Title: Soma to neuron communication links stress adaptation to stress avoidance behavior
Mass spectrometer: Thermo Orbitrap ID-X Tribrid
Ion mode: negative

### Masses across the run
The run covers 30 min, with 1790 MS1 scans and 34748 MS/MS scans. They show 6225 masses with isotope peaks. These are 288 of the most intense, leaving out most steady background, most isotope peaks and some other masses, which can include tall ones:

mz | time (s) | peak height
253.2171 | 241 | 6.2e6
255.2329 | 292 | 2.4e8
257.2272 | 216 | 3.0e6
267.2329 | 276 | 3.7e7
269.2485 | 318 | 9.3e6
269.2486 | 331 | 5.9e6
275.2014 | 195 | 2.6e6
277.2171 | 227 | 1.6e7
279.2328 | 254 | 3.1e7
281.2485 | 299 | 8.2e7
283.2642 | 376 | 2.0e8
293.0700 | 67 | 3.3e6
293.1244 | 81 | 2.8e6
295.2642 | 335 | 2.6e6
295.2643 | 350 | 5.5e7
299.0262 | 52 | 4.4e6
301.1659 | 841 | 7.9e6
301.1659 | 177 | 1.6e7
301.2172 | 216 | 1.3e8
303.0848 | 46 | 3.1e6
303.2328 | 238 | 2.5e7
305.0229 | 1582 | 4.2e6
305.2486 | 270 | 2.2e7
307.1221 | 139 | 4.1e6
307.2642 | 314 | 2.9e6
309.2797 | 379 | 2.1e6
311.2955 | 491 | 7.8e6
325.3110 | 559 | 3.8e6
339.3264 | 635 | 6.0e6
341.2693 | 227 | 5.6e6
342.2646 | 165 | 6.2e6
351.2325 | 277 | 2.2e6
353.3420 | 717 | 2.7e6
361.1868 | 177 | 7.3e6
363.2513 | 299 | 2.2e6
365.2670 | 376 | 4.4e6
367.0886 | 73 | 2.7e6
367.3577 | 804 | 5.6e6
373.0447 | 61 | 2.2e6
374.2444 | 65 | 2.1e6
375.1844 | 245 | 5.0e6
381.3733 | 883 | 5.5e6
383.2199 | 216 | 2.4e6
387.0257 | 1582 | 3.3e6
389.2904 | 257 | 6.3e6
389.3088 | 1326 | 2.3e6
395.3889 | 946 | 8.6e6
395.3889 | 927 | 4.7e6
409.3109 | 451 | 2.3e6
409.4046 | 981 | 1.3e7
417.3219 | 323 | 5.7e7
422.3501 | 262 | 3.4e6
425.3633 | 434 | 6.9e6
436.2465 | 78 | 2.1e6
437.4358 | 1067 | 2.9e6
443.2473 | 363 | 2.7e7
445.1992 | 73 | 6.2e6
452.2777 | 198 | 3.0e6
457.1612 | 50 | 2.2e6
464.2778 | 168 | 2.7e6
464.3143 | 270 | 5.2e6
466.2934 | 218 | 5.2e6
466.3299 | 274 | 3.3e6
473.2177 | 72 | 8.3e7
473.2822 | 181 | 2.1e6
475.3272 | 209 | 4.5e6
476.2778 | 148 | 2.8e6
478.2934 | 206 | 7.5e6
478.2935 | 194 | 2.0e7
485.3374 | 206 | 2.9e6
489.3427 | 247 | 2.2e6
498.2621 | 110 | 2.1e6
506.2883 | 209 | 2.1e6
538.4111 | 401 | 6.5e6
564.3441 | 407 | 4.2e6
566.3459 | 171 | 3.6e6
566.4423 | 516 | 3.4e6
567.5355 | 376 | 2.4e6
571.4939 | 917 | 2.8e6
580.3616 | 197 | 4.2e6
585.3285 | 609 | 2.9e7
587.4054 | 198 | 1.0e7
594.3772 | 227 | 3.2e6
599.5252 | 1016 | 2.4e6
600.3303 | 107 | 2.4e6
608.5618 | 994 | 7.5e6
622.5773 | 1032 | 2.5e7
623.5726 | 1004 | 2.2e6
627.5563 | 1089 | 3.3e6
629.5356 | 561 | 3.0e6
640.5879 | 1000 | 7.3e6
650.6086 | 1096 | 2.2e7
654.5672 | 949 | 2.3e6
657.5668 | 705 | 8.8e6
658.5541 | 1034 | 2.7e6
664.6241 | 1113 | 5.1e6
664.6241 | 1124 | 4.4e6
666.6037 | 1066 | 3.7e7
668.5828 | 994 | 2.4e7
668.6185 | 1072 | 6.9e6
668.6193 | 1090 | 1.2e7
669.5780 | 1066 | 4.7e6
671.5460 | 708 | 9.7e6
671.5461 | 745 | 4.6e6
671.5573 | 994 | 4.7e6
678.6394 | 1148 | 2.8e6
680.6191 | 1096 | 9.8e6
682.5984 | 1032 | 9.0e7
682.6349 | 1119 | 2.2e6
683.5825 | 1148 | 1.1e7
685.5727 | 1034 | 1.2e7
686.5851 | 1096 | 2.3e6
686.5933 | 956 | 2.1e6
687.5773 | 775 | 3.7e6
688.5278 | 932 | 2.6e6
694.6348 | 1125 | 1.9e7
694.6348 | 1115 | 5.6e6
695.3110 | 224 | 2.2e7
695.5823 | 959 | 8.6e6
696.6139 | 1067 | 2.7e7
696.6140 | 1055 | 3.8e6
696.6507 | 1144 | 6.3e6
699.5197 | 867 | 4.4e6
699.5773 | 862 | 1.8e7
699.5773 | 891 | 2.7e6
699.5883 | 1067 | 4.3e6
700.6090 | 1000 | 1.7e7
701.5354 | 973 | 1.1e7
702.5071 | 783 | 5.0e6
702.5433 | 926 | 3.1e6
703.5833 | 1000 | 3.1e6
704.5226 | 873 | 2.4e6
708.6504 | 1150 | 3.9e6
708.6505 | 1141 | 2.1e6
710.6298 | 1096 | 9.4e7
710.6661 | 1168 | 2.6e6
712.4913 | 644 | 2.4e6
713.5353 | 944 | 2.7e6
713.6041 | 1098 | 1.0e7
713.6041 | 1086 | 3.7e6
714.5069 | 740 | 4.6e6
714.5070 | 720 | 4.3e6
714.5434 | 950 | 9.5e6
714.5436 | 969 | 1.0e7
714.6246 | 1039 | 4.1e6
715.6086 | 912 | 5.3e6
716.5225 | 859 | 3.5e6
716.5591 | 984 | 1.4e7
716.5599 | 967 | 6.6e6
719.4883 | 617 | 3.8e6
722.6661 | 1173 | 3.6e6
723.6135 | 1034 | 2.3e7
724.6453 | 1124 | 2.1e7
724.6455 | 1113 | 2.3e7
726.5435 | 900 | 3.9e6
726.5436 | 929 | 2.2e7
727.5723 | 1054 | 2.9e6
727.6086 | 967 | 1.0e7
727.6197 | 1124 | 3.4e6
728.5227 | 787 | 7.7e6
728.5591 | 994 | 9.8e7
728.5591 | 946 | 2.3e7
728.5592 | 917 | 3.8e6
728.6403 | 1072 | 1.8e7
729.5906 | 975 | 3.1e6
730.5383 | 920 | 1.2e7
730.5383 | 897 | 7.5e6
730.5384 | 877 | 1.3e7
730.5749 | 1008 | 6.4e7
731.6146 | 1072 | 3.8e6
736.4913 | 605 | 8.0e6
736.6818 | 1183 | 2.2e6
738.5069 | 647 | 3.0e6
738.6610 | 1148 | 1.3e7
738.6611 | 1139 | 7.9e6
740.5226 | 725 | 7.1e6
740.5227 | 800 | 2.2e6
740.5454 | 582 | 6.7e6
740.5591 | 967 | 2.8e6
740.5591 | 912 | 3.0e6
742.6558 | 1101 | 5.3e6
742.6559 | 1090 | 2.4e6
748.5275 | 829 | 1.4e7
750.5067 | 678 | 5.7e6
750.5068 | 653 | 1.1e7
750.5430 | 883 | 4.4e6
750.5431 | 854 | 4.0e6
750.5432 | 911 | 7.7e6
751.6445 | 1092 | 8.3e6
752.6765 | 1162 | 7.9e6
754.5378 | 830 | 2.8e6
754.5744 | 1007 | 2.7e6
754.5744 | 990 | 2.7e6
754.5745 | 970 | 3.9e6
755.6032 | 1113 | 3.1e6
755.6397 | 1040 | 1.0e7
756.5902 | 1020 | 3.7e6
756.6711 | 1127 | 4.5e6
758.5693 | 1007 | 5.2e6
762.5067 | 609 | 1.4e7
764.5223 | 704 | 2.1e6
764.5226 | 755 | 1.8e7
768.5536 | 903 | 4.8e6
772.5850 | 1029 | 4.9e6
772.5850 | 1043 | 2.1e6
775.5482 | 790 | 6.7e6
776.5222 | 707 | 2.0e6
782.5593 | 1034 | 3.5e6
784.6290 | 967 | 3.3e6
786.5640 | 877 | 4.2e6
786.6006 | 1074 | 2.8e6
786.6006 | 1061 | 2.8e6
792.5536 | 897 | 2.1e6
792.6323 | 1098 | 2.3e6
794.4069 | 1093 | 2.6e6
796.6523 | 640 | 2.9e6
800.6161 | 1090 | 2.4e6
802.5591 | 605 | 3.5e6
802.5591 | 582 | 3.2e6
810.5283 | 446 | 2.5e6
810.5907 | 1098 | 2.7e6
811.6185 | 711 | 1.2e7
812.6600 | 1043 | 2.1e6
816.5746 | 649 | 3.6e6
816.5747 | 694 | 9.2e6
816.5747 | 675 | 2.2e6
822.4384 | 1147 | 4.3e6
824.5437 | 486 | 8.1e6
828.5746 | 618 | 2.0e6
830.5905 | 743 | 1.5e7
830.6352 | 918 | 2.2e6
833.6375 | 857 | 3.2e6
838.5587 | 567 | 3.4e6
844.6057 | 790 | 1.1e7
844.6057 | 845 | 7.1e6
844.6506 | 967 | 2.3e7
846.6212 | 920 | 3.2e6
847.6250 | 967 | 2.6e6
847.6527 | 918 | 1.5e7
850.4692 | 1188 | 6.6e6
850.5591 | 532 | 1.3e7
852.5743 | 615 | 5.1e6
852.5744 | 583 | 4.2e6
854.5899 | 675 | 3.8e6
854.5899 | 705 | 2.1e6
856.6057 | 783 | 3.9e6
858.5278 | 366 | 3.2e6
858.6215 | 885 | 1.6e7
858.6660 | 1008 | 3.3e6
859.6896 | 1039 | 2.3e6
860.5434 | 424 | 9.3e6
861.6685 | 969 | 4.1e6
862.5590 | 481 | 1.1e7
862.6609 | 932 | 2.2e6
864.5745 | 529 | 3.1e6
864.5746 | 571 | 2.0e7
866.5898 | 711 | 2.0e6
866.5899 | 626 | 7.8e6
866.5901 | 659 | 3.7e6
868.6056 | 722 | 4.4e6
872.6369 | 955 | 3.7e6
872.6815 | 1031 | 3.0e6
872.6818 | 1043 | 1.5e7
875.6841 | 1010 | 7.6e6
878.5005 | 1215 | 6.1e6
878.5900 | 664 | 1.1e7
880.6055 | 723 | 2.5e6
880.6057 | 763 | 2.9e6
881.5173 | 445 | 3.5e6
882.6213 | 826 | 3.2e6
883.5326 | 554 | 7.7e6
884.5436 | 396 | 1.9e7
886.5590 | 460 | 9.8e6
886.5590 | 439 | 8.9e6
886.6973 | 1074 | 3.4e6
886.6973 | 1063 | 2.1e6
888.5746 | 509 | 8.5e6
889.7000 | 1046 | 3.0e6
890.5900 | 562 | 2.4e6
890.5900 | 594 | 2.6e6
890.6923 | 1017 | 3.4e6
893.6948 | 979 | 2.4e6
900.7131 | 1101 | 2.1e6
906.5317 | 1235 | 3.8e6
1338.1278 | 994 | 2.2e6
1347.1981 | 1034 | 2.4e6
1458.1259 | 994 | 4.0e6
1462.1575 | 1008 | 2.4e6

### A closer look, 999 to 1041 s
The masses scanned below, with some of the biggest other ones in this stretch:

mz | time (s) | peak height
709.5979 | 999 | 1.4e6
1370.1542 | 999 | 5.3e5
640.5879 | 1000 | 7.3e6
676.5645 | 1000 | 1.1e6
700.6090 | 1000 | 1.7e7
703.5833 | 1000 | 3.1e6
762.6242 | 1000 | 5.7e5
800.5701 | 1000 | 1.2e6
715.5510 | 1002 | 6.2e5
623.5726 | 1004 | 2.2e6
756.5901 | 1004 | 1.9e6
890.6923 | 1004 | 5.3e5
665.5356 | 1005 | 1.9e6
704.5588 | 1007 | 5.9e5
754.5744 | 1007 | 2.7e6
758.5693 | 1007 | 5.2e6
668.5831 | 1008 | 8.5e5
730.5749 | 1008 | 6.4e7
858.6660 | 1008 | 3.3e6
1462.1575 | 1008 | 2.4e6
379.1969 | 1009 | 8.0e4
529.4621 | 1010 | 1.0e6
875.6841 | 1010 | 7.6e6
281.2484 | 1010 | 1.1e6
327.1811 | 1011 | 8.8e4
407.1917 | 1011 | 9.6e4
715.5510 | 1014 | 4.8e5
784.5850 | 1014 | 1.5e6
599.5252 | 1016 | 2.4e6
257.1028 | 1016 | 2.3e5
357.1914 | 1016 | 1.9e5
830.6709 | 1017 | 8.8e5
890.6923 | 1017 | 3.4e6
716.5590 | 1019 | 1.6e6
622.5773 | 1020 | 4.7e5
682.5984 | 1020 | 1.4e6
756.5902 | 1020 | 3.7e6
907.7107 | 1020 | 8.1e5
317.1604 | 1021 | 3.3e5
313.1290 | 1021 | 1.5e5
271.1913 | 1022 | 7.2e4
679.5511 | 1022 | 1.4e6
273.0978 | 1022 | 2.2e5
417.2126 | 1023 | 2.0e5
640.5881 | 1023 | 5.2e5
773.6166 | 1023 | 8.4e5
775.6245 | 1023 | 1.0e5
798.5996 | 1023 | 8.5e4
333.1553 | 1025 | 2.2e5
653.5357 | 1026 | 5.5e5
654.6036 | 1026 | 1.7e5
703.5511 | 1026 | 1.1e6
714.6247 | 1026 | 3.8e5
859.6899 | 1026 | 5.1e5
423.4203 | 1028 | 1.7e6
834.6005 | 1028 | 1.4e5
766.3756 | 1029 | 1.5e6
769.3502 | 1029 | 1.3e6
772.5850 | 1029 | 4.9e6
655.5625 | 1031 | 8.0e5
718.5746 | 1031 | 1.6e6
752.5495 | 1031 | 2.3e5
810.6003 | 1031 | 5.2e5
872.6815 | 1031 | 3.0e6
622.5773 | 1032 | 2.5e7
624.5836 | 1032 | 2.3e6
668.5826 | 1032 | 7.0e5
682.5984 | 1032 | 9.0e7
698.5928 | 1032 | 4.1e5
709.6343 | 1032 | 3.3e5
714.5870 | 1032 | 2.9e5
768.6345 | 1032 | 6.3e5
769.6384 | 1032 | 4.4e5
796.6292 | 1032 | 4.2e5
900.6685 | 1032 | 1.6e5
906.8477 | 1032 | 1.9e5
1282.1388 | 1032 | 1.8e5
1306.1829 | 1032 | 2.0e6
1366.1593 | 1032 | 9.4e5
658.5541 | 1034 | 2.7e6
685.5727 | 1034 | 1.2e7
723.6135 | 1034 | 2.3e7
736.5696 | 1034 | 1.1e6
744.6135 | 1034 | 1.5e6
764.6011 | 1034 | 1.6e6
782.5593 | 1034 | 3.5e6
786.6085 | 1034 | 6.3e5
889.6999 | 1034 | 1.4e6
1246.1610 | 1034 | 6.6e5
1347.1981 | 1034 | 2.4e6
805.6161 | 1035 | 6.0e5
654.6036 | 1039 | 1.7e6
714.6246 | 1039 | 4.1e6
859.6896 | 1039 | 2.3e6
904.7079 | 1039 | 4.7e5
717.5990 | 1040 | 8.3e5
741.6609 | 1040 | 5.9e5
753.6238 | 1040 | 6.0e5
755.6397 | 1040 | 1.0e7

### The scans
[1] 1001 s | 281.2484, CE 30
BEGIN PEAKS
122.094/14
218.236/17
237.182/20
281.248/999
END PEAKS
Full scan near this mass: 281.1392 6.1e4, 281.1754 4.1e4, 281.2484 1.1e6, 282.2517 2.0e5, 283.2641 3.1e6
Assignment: Ion formula probably C18H33O2-. A better scan would help confirm this.

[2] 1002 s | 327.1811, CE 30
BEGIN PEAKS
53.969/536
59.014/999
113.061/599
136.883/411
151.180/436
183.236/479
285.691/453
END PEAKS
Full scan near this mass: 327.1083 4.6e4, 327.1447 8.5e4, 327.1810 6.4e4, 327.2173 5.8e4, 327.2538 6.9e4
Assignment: The ion is C17H27O6-. A better scan would help confirm this. The spectrum may be mixed.

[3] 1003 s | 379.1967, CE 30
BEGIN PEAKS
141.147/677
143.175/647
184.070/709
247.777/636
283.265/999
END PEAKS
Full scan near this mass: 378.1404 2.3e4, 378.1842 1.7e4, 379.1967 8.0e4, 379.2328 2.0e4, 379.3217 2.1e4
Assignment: Ion formula probably C17H31O9-. A better scan would help confirm this. Some main peaks are unassigned, so the spectrum may be mixed.

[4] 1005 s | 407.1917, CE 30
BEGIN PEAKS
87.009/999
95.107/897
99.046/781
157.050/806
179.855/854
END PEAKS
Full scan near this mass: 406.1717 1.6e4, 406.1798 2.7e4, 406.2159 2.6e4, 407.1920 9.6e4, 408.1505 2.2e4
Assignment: The ion is C18H31O10-.
Peaks: 87.009 C3H3O3-; 99.046 C5H7O2-; 157.050 C7H9O4-

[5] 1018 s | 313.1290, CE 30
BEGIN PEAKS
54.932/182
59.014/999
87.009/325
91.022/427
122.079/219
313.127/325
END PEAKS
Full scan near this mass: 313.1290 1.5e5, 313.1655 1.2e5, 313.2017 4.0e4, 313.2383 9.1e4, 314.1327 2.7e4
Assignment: The ion is C15H21O7-. Another ion of the same compound would help confirm this.
Peaks: 59.014 C2H3O2-; 87.009 C3H3O3-; 313.127 C15H21O7- (precursor)

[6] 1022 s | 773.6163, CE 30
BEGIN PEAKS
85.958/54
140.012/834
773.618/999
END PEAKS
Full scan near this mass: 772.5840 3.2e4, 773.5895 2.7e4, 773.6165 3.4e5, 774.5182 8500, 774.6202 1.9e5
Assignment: Likely formula C43H87N2O7P ([M-H]-, ion C43H86N2O7P-). Class: Organic phosphoric acids and derivatives.
Peaks: 140.012 C2H7NO4P-; 773.618 C43H86N2O7P- (precursor)

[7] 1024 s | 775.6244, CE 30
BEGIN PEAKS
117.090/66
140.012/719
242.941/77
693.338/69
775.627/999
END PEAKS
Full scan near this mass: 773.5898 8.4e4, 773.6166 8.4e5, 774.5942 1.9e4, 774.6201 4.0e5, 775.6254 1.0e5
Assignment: Likely the lipid PE-Cer 41:1;O3 (C43H87N2O7P, [M-H]-). The selected precursor is its M+2 isotope peak.

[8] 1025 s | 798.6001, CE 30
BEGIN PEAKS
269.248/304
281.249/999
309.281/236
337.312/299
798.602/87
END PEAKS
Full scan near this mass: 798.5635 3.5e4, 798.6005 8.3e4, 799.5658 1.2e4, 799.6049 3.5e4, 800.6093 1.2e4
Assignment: Likely formula C45H86NO8P ([M-H]-, ion C45H85NO8P-). Class: Glycerophospholipids.
Peaks: 269.248 C17H33O2-; 281.249 C18H33O2-; 798.602 C45H85NO8P- (precursor)

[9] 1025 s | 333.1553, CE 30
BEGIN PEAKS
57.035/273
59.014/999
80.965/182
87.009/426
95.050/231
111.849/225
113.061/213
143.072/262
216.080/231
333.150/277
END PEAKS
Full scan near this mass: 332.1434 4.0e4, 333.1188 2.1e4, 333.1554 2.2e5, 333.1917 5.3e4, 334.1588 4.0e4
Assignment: The ion is C15H25O8-.
Peaks: 57.035 C3H5O-; 59.014 C2H3O2-; 87.009 C3H3O3-; 95.050 C6H7O-; 113.061 C6H9O2-; 143.072 C7H11O3-; 216.080 C13H12O3-•

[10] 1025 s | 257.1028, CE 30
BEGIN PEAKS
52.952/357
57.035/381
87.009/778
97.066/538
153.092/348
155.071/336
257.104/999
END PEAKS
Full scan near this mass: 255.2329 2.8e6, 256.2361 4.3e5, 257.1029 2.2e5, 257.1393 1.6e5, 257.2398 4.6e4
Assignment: The ion is C12H17O6-.
Peaks: 57.035 C3H5O-; 87.009 C3H3O3-; 97.066 C6H9O-; 153.092 C9H13O2-; 155.071 C8H11O3-; 257.104 C12H17O6- (precursor)

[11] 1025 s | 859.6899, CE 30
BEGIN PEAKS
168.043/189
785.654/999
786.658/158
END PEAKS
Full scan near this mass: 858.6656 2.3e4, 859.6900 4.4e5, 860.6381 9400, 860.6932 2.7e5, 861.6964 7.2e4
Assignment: [M+CH3COO]- of SM 41:1;O2, C46H93N2O6P.
Peaks: 168.043 C4H11NO4P-; 785.654 C45H90N2O6P-

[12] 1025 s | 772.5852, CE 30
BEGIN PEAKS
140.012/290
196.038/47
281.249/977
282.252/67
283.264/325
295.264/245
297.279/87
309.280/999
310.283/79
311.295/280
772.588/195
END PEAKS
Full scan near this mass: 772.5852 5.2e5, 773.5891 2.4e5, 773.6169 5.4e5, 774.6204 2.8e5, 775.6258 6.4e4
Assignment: PE 38:1, C43H84NO8P, [M-H]-; phosphatidylethanolamine by its class-specific fragments.
Peaks: 140.012 C2H7NO4P-; 196.038 C5H11NO5P-; 281.249 C18H33O2-; 283.264 C18H35O2-; 295.264 C19H35O2-; 297.279 C19H37O2-; 309.280 C20H37O2-; 311.295 C20H39O2-; 772.588 C43H83NO8P- (precursor)

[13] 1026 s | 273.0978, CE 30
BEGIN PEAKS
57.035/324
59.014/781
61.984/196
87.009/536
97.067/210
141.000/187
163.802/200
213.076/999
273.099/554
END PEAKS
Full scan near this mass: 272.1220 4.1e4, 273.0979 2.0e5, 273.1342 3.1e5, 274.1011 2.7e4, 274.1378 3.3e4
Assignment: The ion is C12H17O7-.
Peaks: 57.035 C3H5O-; 59.014 C2H3O2-; 87.009 C3H3O3-; 97.067 C6H9O-; 213.076 C10H13O5-; 273.099 C12H17O7- (precursor)

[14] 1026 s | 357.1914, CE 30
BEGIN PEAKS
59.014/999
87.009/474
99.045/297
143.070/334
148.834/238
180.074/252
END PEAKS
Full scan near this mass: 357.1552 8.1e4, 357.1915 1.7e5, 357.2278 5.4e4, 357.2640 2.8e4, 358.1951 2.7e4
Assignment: The ion is C18H29O7-.
Peaks: 59.014 C2H3O2-; 87.009 C3H3O3-; 99.045 C5H7O2-; 143.070 C7H11O3-

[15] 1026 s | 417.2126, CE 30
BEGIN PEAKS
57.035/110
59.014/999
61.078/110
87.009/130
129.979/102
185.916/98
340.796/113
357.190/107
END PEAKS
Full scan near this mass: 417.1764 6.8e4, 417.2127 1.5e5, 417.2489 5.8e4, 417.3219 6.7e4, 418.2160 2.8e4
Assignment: The ion is C20H33O9-.
Peaks: 57.035 C3H5O-; 59.014 C2H3O2-; 87.009 C3H3O3-

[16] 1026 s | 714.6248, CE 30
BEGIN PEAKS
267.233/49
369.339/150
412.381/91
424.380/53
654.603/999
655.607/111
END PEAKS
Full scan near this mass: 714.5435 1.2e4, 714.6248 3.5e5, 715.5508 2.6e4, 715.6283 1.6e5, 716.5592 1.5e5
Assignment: The ion is C42H84NO7-. Class: Sphingolipids.
Peaks: 267.233 C17H31O2-; 369.339 C26H43N-•; 424.380 C26H50NO3-; 654.603 C40H80NO5-

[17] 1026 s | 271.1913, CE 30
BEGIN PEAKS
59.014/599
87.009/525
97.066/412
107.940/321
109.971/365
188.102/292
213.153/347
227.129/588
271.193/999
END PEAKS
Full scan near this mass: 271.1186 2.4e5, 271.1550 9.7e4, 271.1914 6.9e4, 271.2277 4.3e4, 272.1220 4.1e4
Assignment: The ion is C15H27O4-.
Peaks: 59.014 C2H3O2-; 87.009 C3H3O3-; 97.066 C6H9O-; 227.129 C12H19O4-; 271.193 C15H27O4- (precursor)

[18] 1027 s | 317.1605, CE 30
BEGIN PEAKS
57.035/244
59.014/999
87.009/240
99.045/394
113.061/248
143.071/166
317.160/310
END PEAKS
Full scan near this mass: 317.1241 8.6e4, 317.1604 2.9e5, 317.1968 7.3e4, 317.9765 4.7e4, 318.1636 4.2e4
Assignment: The ion is C15H25O7-.
Peaks: 57.035 C3H5O-; 59.014 C2H3O2-; 87.009 C3H3O3-; 99.045 C5H7O2-; 113.061 C6H9O2-; 143.071 C7H11O3-; 317.160 C15H25O7- (precursor)

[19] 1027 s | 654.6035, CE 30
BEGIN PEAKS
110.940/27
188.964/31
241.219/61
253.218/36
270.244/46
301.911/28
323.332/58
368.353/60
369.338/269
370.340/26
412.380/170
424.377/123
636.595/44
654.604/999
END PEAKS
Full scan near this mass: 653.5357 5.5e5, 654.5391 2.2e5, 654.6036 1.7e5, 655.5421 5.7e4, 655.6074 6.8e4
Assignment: Appears at about the same time as scan 16, whose fragments include this mass, so it may be a piece broken off in the ion source. Without that clue: Likely formula C40H81NO5 ([M-H]-, ion C40H80NO5-). Class: Sphingolipids.
Peaks: 253.218 C16H29O2-; 270.244 C16H32NO2-; 323.332 C22H43O-; 368.353 C23H46NO2-; 369.338 C23H45O3-; 412.380 C25H50NO3-; 636.595 C40H78NO4-; 654.604 C40H80NO5- (precursor)

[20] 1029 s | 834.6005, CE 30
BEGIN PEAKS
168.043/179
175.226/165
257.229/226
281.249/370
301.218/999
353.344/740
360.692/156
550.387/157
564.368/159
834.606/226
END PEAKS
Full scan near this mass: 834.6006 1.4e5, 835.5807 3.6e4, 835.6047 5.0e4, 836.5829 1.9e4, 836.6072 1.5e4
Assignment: Likely formula C48H86NO8P ([M-H]-, ion C48H85NO8P-). Class: Glycerophospholipids.
Peaks: 168.043 C4H11NO4P-; 281.249 C18H33O2-; 301.218 C20H29O2-; 550.387 C28H57NO7P-; 564.368 C28H55NO8P-; 834.606 C48H85NO8P- (precursor)

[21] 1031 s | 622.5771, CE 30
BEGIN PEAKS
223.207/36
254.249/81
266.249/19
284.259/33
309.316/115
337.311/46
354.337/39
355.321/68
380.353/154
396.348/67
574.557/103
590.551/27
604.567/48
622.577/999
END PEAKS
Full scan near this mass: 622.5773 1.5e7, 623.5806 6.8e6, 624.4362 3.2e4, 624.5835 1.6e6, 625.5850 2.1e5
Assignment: The ion is C39H76NO4-.
Peaks: 223.207 C15H27O-; 254.249 C16H32NO-; 266.249 C17H32NO-; 284.259 C17H34NO2-; 309.316 C21H41O-; 337.311 C22H41O2-; 354.337 C22H44NO2-; 355.321 C22H43O3-; 380.353 C24H46NO2-; 396.348 C24H46NO3-; 574.557 C38H72NO2-; 590.551 C38H72NO3-; 604.567 C39H74NO3-; 622.577 C39H76NO4- (precursor)

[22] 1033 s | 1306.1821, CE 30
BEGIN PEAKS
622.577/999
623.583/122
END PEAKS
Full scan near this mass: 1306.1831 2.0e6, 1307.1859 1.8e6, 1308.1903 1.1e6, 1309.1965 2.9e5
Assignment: Ion formula probably C80H157N2O10-. Some main peaks are unassigned, so the spectrum may be mixed.

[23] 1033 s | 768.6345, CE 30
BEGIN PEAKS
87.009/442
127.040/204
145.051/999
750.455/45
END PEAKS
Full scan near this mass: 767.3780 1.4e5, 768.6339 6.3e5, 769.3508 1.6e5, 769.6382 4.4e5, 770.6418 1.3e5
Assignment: Unknown.

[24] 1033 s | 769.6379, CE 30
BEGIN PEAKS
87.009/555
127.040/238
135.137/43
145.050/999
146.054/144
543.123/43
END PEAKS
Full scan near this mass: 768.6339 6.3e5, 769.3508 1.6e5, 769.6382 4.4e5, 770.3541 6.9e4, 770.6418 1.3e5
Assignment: Unknown.

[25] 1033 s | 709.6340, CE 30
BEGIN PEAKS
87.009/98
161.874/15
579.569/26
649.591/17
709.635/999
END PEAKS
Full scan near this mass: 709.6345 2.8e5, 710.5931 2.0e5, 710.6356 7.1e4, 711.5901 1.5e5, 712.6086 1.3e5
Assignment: Ion formula probably C44H85O6-.
Peaks: 87.009 C3H3O3-; 709.635 C44H85O6- (precursor)

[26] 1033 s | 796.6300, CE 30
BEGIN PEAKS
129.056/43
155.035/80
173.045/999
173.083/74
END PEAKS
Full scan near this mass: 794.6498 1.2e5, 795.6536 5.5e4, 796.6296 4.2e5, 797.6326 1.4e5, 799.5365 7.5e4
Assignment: Not annotated.

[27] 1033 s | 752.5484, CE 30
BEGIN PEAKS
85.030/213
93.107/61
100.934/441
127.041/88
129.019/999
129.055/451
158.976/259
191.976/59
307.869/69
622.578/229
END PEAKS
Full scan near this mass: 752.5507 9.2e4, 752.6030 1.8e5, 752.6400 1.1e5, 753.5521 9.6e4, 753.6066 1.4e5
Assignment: No annotation. The spectrum may be mixed.

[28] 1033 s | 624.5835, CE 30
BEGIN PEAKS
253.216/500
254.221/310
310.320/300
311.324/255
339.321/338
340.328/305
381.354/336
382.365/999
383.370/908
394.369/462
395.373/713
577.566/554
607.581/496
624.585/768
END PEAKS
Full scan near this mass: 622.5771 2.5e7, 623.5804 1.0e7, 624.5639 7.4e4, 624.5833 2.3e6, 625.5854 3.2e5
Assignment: Ion formula probably C39H76NO4-. The selected precursor is its M+2 isotope peak.

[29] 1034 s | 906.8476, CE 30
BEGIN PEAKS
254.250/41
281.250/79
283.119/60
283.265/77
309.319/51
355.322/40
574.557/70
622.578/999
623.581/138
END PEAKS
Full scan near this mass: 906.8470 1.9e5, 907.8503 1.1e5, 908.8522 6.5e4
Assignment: Ion formula probably C57H112NO6-. A better scan would help confirm this.
Peaks: 283.265 C18H35O2-; 355.322 C22H43O3-; 574.557 C38H72NO2-; 622.578 C39H76NO4-

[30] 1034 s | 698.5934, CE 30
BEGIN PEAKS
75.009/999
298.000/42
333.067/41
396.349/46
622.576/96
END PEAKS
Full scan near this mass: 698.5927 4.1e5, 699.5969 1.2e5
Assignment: Ion formula probably C41H80NO7-.
Peaks: 75.009 C2H3O3-; 396.349 C24H46NO3-; 622.576 C39H76NO4-

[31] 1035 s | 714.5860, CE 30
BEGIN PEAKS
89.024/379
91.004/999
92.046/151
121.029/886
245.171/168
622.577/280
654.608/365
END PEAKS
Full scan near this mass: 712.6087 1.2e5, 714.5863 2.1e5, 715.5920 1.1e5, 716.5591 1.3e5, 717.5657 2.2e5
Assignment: Ion formula probably C41H80NO8-. Another ion of the same compound would help confirm this.
Peaks: 89.024 C3H5O3-; 91.004 C2H3O4-; 121.029 C7H5O2-; 622.577 C39H76NO4-

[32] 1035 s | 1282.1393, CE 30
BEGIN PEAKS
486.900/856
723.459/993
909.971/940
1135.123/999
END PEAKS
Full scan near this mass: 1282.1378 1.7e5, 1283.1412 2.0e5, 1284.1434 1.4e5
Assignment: Elutes with scan 22, and the two masses fit one molecule, C78H154N2O8, as [M+CH3COO]- there and [M+Cl]- here. The ion is then C78H154ClN2O8-.
Peaks: 909.971 C64H125O-; 1135.123 C74H149ClNO3-

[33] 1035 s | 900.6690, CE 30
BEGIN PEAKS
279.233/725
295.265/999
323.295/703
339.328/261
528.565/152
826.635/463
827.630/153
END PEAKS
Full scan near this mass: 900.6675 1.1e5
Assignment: phosphatidylcholine; PC 40:2; C48H92NO8P; [M+CH3COO]-.
Peaks: 279.233 C18H31O2-; 295.265 C19H35O2-; 323.295 C21H39O2-

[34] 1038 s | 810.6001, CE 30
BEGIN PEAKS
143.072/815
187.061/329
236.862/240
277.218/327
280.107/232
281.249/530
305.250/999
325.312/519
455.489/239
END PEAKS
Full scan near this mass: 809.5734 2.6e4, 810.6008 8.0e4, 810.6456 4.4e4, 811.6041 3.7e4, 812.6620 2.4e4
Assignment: Ion formula probably C46H85NO8P-.

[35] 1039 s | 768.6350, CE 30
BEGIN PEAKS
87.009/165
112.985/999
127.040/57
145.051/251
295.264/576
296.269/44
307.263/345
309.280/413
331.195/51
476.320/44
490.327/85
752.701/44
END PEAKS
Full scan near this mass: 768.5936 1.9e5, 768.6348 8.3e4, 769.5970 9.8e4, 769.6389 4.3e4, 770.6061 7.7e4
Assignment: Unassigned. The spectrum may be mixed.

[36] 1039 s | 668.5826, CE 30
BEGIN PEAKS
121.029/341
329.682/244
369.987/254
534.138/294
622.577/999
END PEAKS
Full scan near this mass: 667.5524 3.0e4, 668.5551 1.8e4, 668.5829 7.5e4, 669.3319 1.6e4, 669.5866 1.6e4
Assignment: Appears at about the same time as scan 21, and together they fit one molecule, C39H77NO4, as [M-H]- there and [M+HCOO]- here. The ion is then C40H78NO6-.
Peaks: 121.029 C7H5O2-; 622.577 C39H76NO4-

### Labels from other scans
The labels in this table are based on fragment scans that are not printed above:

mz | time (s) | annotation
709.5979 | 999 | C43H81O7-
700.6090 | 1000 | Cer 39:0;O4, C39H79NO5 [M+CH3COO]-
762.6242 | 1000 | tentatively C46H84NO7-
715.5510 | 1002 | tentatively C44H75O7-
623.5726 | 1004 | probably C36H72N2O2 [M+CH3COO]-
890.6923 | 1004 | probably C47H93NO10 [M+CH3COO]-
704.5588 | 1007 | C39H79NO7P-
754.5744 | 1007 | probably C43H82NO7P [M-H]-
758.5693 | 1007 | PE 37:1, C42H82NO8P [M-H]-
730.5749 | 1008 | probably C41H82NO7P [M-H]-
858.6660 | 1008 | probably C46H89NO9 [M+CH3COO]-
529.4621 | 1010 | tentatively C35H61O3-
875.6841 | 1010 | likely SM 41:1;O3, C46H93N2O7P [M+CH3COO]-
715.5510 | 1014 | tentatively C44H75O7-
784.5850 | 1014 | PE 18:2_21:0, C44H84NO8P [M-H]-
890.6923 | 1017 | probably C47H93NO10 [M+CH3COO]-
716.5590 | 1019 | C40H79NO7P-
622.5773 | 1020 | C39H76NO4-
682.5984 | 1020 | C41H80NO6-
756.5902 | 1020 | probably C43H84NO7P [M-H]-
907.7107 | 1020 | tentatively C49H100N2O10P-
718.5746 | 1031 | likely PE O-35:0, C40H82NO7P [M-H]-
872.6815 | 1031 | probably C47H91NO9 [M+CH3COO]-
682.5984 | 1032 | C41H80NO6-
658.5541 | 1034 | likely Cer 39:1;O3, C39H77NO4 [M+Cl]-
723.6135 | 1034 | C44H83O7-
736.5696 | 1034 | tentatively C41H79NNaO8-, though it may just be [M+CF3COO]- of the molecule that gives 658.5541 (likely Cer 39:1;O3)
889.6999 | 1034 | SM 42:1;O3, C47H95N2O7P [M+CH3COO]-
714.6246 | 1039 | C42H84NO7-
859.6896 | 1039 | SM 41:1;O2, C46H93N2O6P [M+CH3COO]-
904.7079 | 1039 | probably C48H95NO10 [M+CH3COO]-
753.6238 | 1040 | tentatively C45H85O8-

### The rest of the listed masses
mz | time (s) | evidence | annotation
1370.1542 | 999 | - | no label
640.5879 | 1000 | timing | probably [M-H]- of the molecule that gives 700.6090 (Cer 39:0;O4)
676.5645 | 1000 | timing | probably [M+Cl]- of the molecule that gives 700.6090 (Cer 39:0;O4)
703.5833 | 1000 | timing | probably [M+NO3]- of the molecule that gives 700.6090 (Cer 39:0;O4)
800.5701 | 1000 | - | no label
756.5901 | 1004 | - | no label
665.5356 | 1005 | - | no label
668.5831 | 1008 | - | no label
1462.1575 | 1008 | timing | probably [2M-H]- of the molecule that gives 730.5749 (C41H82NO7P)
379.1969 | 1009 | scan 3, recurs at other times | tentatively C17H31O9- (the spectrum may be mixed) (perhaps background, or a peak's tail)
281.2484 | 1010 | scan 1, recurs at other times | tentatively C18H33O2- (perhaps background, or a peak's tail)
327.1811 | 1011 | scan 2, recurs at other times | probably C17H27O6- (the spectrum may be mixed) (perhaps background, or a peak's tail)
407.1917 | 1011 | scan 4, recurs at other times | C18H31O10- (perhaps background, or a peak's tail)
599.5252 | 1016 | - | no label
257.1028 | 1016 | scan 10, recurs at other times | C12H17O6- (perhaps background, or a peak's tail)
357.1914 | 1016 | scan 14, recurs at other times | C18H29O7- (perhaps background, or a peak's tail)
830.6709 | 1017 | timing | probably [M-H]- of the molecule that gives 890.6923 (C47H93NO10)
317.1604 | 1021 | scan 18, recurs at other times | C15H25O7- (perhaps background, or a peak's tail)
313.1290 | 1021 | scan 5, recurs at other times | probably C15H21O7- (perhaps background, or a peak's tail)
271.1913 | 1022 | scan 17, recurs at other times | C15H27O4- (perhaps background, or a peak's tail)
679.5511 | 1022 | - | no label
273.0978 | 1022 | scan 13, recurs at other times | C12H17O7- (perhaps background, or a peak's tail)
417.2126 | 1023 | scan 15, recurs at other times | C20H33O9- (perhaps background, or a peak's tail)
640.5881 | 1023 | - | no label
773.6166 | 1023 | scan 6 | probably C43H87N2O7P [M-H]-
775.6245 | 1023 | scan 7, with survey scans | probably an isotope peak of 773.6166
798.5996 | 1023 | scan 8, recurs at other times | probably C45H86NO8P [M-H]- (perhaps background, or a peak's tail)
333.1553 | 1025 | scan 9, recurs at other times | C15H25O8- (perhaps background, or a peak's tail)
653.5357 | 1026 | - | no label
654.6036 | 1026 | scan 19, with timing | C40H80NO5-, probably an in-source fragment of the molecule that gives 714.6247 (C42H84NO7-)
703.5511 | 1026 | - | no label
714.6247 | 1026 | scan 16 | C42H84NO7-
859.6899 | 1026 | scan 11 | SM 41:1;O2, C46H93N2O6P [M+CH3COO]-
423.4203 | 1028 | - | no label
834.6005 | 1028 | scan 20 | probably C48H86NO8P [M-H]-
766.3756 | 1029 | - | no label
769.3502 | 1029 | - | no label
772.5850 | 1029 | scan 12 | PE 38:1, C43H84NO8P [M-H]-
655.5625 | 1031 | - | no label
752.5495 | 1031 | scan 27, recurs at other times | no label (perhaps background, or a peak's tail)
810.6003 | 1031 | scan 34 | tentatively C46H85NO8P-
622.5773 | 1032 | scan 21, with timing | probably [M-H]- of the molecule that gives 658.5541 (likely Cer 39:1;O3)
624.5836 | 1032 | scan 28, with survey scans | probably an isotope peak of 622.5773
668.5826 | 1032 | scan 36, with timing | probably [M+HCOO]- of the molecule that gives 658.5541 (likely Cer 39:1;O3)
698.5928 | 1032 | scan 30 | tentatively C41H80NO7-
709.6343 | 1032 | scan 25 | tentatively C44H85O6-
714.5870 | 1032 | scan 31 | tentatively C41H80NO8-
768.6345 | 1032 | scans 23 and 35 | no label
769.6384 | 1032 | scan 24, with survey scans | probably an isotope peak of 768.6345
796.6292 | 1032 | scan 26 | no label
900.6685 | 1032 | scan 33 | PC 40:2, C48H92NO8P [M+CH3COO]-
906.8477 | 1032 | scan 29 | tentatively C57H112NO6-
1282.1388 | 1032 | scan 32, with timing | probably [M+Cl]- of the molecule that gives 1306.1829 (tentatively C78H154N2O8)
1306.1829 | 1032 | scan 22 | tentatively C80H157N2O10- (the spectrum may be mixed), which with 1282.1388 fits [M+CH3COO]- of C78H154N2O8
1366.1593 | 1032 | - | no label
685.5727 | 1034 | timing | probably [M+NO3]- of the molecule that gives 658.5541 (likely Cer 39:1;O3)
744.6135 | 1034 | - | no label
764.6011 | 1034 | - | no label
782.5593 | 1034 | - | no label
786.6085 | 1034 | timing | probably [M+NO3]- of the molecule that gives 723.6135 (C44H84O7)
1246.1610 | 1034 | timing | probably [2M-H]- of the molecule that gives 658.5541 (likely Cer 39:1;O3)
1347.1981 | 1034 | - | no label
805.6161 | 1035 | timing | probably [M-H+CH3COONa]- of the molecule that gives 723.6135 (C44H84O7)
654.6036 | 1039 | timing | probably [M-H]- of the molecule that gives 714.6246 (C40H81NO5)
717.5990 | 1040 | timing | probably [M+NO3]- of the molecule that gives 714.6246 (C40H81NO5)
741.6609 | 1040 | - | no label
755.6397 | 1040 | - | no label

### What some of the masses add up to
- At 1000 s, 4 masses probably come from one molecule, Cer 39:0;O4 (C39H79NO5): 700.6090 [M+CH3COO]-, 640.5879 [M-H]-, 676.5645 [M+Cl]- and 703.5833 [M+NO3]-.
- At 1008 s, 2 masses probably come from one molecule, C41H82NO7P: 730.5749 [M-H]- and 1462.1575 [2M-H]-.
- At 1017 s, 2 masses probably come from one molecule, C47H93NO10: 890.6923 [M+CH3COO]- and 830.6709 [M-H]-.
- At 1032 s, 2 masses probably come from one molecule, C78H154N2O8: 1306.1829 [M+CH3COO]- and 1282.1388 [M+Cl]-.
- At 1034 s, 5 masses probably come from one molecule, likely Cer 39:1;O3 (C39H77NO4): 658.5541 [M+Cl]-, 622.5773 [M-H]-, 668.5826 [M+HCOO]-, 685.5727 [M+NO3]- and 1246.1610 [2M-H]-.
- At 1034 s, 3 masses probably come from one molecule, C44H84O7: 723.6135 [M-H]-, 786.6085 [M+NO3]- and 805.6161 [M-H+CH3COONa]-.
- At 1039 s, 3 masses probably come from one molecule, C40H81NO5: 714.6246 [M+CH3COO]-, 654.6036 [M-H]- and 717.5990 [M+NO3]-.